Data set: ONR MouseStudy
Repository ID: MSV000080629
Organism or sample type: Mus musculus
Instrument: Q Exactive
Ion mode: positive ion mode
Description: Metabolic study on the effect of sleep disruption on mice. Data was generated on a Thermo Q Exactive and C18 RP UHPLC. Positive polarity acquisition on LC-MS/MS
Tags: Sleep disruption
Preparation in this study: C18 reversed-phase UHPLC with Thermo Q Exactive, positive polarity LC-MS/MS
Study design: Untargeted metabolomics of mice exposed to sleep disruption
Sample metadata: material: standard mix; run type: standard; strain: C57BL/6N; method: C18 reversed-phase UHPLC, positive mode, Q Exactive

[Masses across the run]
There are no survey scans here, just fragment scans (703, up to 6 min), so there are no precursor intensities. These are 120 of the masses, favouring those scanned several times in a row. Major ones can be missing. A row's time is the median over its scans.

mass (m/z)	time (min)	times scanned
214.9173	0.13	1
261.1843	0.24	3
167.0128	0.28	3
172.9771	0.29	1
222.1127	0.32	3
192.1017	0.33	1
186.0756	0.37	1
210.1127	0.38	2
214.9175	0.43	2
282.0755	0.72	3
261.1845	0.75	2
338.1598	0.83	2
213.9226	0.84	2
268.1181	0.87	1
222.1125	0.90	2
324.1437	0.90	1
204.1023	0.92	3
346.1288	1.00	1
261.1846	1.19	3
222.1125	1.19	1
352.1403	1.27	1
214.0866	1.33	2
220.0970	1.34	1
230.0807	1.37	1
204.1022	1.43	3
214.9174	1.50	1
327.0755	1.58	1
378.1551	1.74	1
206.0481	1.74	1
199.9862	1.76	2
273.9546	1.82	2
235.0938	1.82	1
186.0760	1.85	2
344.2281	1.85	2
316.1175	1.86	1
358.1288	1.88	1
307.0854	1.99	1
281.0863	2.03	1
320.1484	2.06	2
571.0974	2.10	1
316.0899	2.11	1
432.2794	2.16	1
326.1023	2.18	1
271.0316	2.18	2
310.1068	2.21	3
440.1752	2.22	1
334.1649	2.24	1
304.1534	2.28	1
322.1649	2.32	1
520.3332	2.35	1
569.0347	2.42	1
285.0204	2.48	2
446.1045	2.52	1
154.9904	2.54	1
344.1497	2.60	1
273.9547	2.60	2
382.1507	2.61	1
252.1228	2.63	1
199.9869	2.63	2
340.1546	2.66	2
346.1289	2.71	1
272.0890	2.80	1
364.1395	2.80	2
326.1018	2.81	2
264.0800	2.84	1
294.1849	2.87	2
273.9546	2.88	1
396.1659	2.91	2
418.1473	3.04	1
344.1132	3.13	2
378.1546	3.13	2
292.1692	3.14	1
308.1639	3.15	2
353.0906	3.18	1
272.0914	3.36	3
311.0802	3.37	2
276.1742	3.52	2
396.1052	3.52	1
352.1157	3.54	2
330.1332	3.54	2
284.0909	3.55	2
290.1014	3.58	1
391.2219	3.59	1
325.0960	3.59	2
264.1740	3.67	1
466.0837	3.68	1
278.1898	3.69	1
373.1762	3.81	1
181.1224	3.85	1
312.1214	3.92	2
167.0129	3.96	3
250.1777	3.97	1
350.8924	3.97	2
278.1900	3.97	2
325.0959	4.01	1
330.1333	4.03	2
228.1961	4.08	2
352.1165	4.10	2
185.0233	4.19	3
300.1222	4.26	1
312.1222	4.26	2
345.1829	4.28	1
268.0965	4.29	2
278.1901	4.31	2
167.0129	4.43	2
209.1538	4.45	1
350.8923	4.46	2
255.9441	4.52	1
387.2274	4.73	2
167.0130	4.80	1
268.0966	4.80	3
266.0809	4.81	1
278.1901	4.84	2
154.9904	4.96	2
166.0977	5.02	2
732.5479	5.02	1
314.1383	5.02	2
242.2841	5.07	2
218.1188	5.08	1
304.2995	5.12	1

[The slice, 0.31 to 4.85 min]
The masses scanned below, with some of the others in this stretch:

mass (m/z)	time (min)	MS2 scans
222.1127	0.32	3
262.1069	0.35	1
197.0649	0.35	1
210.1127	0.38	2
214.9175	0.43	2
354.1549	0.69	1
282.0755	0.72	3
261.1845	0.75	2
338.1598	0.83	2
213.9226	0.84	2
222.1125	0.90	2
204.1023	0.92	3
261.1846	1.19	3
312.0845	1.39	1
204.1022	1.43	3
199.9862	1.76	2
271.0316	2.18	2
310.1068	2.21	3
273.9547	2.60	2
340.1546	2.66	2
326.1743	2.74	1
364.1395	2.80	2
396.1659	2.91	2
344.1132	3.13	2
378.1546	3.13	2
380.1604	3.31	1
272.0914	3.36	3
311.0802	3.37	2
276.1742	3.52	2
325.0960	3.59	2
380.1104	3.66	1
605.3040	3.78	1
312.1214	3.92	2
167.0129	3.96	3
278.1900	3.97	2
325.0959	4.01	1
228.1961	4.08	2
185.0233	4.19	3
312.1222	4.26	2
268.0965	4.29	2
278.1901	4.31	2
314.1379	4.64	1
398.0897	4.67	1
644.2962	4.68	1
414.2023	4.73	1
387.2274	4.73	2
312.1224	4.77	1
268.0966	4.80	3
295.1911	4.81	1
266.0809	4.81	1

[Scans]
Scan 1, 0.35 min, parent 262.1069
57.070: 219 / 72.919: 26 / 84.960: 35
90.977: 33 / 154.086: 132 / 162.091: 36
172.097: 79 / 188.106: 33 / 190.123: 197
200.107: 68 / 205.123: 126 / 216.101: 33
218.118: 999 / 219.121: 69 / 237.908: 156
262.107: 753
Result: Likely formula C14H15NO4 ([M+H]+, ion C14H16NO4+).
Annotated peaks: 57.070 C4H9+; 154.086 C8H12NO2+; 190.123 C12H16NO+ (C2O3 lost); 200.107 C13H14NO+ (CH2O3 lost); 218.118 C13H16NO2+ (CO2 lost); 262.107 precursor
Chance of each structure for C14H15NO4 [M+H]+: C=C1CCn2c1cc1c(c2=O)COC(=O)C1(O)CC (0.49); CCC1(C)C(=O)OCc2c1cc1n(c2=O)CCC1=O (0.06); something else (0.45)

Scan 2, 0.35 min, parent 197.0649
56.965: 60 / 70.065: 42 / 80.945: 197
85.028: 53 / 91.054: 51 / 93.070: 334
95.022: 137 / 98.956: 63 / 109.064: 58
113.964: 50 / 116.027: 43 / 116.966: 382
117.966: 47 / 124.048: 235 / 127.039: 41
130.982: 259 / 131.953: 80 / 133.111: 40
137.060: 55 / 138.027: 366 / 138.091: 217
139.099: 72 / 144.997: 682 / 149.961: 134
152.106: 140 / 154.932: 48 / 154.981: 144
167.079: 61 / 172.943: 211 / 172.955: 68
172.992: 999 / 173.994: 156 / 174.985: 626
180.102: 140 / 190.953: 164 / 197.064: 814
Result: Tentative composition C6H13O7+. This ion alone may not settle the call. Much of the strong signal is not assigned to this ion.

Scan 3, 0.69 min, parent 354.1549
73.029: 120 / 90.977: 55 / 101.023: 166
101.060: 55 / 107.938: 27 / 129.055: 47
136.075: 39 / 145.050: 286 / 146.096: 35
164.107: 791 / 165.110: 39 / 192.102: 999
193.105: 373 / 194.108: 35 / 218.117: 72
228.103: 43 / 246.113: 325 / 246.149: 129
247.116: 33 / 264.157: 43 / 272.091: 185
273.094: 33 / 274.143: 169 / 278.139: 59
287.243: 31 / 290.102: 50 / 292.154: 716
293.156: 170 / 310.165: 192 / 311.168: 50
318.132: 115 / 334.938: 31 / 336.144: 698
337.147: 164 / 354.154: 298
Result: Likely formula C17H23NO7 ([M+H]+, ion C17H24NO7+).
Annotated peaks: 73.029 C3H5O2+; 101.023 C4H5O3+; 101.060 C5H9O2+; 129.055 C6H9O3+; 145.050 C6H9O4+; 164.107 C10H14NO+; 192.102 C11H14NO2+; 218.117 C13H16NO2+; 228.103 C14H14NO2+; 246.113 C14H16NO3+; 246.149 C15H20NO2+; 272.091 C15H14NO4+; 274.143 C16H20NO3+ (CH4O4 lost); 278.139 C15H20NO4+ (C2H4O3 lost); 290.102 C15H16NO5+; 292.154 C16H22NO4+ (CH2O3 lost); 310.165 C16H24NO5+ (CO2 lost); 318.132 C17H20NO5+ (2 H2O lost); 336.144 C17H22NO6+ (H2O lost); 354.154 precursor

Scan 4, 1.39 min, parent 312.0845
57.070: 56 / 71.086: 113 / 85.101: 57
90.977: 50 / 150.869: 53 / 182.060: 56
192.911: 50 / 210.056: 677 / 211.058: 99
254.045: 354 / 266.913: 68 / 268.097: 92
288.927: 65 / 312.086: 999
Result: The ion is C15H15NNaO5+. This ion alone may not settle the call.
Annotated peaks: 57.070 C4H9+; 71.086 C5H11+; 182.060 C12H8NO+; 210.056 C13H8NO2+; 312.086 precursor

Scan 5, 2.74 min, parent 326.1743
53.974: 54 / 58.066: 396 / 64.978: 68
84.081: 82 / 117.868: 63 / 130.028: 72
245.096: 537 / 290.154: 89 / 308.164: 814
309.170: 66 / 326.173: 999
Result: Likely formula C20H23NO3 ([M+H]+, ion C20H24NO3+). Class: Dibenzocycloheptenes.
Annotated peaks: 58.066 C3H8N+; 84.081 C5H10N+; 245.096 C18H13O+; 290.154 C20H20NO+ (2 H2O lost); 308.164 C20H22NO2+ (H2O lost); 326.173 precursor

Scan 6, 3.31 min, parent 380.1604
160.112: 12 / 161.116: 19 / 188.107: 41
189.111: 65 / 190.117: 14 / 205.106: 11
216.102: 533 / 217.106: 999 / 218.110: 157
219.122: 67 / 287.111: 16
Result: Tentative composition C19H24NO7+. The selected precursor is its M+2 isotope peak.

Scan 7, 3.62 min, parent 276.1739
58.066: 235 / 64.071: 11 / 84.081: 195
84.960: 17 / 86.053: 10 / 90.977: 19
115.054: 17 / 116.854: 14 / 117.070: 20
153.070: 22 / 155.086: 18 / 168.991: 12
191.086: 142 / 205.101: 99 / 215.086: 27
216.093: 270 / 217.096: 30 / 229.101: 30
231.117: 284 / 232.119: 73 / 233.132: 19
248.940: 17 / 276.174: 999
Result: Likely formula C20H21N ([M+H]+, ion C20H22N+).
Annotated peaks: 58.066 C3H8N+; 84.081 C5H10N+; 115.054 C9H7+; 117.070 C9H9+; 153.070 C12H9+; 155.086 C12H11+; 191.086 C15H11+ (C5H11N lost); 205.101 C16H13+ (C4H9N lost); 216.093 C17H12+•; 231.117 C18H15+ (C2H7N lost); 233.132 C18H17+ (C2H5N lost); 276.174 precursor
Chance of each structure for C20H21N [M+H]+: cyclobenzaprine, CN(C)CCC=C1c2ccccc2C=Cc2ccccc21 (0.46); CN(C)CCC=C1C=c2ccccc2=Cc2ccccc21 (0.06); something else (0.48)

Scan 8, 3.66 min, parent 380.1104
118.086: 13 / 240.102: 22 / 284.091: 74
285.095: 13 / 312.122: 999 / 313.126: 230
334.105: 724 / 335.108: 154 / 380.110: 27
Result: The ion is C19H19NNaO6+. This ion alone may not settle the call.
Annotated peaks: 334.105 C18H17NNaO4+ (CH2O2 lost); 380.110 precursor

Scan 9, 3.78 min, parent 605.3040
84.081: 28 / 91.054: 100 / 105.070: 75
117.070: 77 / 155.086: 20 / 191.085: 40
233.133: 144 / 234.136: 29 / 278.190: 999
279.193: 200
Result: Low-mass fragments fit 117.070 C9H9+, 105.070 C8H9+, 91.054 C7H7+. Formula: undetermined. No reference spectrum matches.

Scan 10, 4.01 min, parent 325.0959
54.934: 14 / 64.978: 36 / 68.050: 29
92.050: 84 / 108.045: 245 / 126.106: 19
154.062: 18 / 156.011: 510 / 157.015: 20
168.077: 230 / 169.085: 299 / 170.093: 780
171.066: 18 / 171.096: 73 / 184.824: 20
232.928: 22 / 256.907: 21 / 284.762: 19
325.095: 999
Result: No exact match. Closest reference: Sulfametomidine, COc1cc(NS(=O)(=O)c2ccc(N)cc2)nc(C)n1 ([M+H]+ 295.0859), shifted by +30.0106 (+CH2O). (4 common, 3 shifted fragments) So [M+H]+ of C13H16N4O4S. The scaffold is a hypothesis.
Annotated peaks: 68.050 C4H6N+; 92.050 C6H6N+; 108.045 C6H6NO+; 156.011 C6H6NO2S+; 168.077 C7H10N3O2+; 169.085 C7H11N3O2+•; 170.093 C7H12N3O2+; 325.095 precursor

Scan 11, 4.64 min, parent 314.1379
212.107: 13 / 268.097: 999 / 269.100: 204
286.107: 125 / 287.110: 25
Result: [M+H]+ of C18H19NO4, probably Coumarin 314, CCOC(=O)c1cc2cc3c4c(c2oc1=O)CCCN4CCC3. Class: Coumarins and derivatives.
Annotated peaks: 268.097 C16H14NO3+ (C2H6O lost); 286.107 C16H16NO4+ (C2H4 lost)
Chance of each structure for C18H19NO4 [M+H]+: Coumarin 314, CCOC(=O)c1cc2cc3c4c(c2oc1=O)CCCN4CCC3 (0.88); something else (0.12)

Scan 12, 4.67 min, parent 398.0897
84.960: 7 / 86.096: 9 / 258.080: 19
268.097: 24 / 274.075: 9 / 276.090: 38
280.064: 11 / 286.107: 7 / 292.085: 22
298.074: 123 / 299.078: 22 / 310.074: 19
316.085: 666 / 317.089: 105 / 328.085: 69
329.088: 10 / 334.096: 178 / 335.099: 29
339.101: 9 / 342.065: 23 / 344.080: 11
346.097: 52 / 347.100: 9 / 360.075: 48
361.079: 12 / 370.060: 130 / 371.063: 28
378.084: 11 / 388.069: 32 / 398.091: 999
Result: Mass differences fit C2H4 to 370.060. Formula candidates: C17H20NO8S+ 0.60. Under C17H20NO8S+: assigned ions: 370.060 C15H16NO8S+, 360.075 C14H18NO8S+, 328.085 C14H18NO6S+, 316.085 C13H18NO6S+, 298.074 C13H16NO5S+. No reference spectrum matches.

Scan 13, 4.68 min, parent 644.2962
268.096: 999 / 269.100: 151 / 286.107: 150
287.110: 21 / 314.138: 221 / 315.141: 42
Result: Appears at about the same time as scan 11, and the two masses fit one molecule, C18H19NO4, as [M+H]+ there and [2M+NH4]+ here. [2M+NH4]+ of C18H19NO4, probably Coumarin 314, CCOC(=O)c1cc2cc3c4c(c2oc1=O)CCCN4CCC3. Class: Coumarins and derivatives. This ion alone may not settle the call.
Annotated peaks: 268.096 C16H14NO3+; 286.107 C16H16NO4+; 314.138 C18H20NO4+

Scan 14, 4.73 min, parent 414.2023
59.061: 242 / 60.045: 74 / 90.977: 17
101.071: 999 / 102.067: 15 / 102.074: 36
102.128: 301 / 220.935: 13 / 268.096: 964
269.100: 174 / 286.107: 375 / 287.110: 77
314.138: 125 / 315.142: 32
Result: Formula candidates: C22H28N3O5+ 0.64. The first would be C22H27N3O5 as [M+H]+. Under C22H28N3O5+: assigned product ions: 314.138 C18H20NO4+, 286.107 C16H16NO4+, 268.096 C16H14NO3+, 102.128 C6H16N+, 101.071 C4H9N2O+, 60.045 C2H6NO+, 59.061 C2H7N2+. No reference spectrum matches.

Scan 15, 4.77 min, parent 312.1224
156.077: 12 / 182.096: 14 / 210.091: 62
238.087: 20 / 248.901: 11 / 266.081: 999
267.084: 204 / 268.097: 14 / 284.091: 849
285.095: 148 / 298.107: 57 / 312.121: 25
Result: Likely formula C18H17NO4 ([M+H]+, ion C18H18NO4+). A better scan would help confirm this.
Annotated peaks: 210.091 C14H12NO+; 266.081 C16H12NO3+ (C2H6O lost); 284.091 C16H14NO4+ (C2H4 lost); 298.107 C17H16NO4+ (CH2 lost); 312.121 precursor

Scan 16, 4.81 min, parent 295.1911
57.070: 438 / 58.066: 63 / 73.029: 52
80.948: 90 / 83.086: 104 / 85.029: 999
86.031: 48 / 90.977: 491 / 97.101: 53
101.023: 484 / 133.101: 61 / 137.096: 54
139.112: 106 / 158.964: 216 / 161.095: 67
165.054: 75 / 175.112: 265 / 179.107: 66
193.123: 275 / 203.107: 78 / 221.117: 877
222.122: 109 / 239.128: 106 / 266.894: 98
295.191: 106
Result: Likely formula C17H26O4 ([M+H]+, ion C17H27O4+).
Annotated peaks: 57.070 C4H9+; 73.029 C3H5O2+; 83.086 C6H11+; 85.029 C4H5O2+; 97.101 C7H13+; 101.023 C4H5O3+; 133.101 C10H13+; 137.096 C9H13O+; 139.112 C9H15O+; 165.054 C9H9O3+; 175.112 C12H15O+; 179.107 C11H15O2+; 193.123 C12H17O2+; 221.117 C13H17O3+ (C4H10O lost); 239.128 C13H19O4+ (C4H8 lost); 295.191 precursor

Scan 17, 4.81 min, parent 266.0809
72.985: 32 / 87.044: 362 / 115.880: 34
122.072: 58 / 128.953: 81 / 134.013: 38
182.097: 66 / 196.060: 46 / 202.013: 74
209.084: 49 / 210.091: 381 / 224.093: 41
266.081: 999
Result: Tentative composition C16H12NO3+.

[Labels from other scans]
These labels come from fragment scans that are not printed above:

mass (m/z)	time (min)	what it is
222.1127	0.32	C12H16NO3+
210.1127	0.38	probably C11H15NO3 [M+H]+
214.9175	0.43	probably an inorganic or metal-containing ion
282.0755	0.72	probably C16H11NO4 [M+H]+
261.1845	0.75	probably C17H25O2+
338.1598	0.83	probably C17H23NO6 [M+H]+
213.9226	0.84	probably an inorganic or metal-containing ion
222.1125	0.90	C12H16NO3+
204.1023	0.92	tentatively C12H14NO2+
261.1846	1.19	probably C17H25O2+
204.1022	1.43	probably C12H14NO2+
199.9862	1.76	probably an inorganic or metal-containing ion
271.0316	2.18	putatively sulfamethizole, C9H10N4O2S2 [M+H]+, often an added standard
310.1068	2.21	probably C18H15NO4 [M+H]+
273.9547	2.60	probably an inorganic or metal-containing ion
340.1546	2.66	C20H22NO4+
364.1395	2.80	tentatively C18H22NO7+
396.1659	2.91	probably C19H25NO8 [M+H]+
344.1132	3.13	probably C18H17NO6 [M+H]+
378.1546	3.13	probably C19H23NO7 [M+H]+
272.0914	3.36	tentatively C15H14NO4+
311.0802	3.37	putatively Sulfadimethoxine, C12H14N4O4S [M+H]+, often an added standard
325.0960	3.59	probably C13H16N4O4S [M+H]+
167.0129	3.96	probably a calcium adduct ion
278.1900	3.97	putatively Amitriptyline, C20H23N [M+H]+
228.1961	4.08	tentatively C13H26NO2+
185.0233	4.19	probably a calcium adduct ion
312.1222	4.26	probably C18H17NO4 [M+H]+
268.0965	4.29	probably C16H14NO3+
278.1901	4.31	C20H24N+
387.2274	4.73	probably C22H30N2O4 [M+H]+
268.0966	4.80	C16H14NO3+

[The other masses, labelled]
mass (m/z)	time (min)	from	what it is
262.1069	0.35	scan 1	probably C14H15NO4 [M+H]+
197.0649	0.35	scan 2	tentatively C6H13O7+ (the spectrum may be mixed)
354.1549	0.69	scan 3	probably C17H23NO7 [M+H]+
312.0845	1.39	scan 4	probably C15H15NNaO5+
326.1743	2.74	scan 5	probably C20H23NO3 [M+H]+
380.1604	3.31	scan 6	perhaps an isotope peak of C19H24NO7+
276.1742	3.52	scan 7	probably C20H21N [M+H]+
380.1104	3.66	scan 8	probably C19H19NNaO6+
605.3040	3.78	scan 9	not assigned
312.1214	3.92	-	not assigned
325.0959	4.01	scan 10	probably C13H16N4O4S [M+H]+
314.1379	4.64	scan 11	likely Coumarin 314, C18H19NO4 [M+H]+, usually a lab contaminant
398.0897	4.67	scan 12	not assigned
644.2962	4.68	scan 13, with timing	probably [2M+NH4]+ of the molecule that gives 314.1379 (likely Coumarin 314), usually a lab contaminant
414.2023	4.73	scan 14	not assigned
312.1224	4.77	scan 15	probably C18H17NO4 [M+H]+
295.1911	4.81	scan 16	probably C17H26O4 [M+H]+
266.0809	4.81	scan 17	tentatively C16H12NO3+

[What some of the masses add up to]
- At 4.64 min, 2 masses probably come from one molecule, likely Coumarin 314 (C18H19NO4), usually a lab contaminant: 314.1379 [M+H]+ and 644.2962 [2M+NH4]+.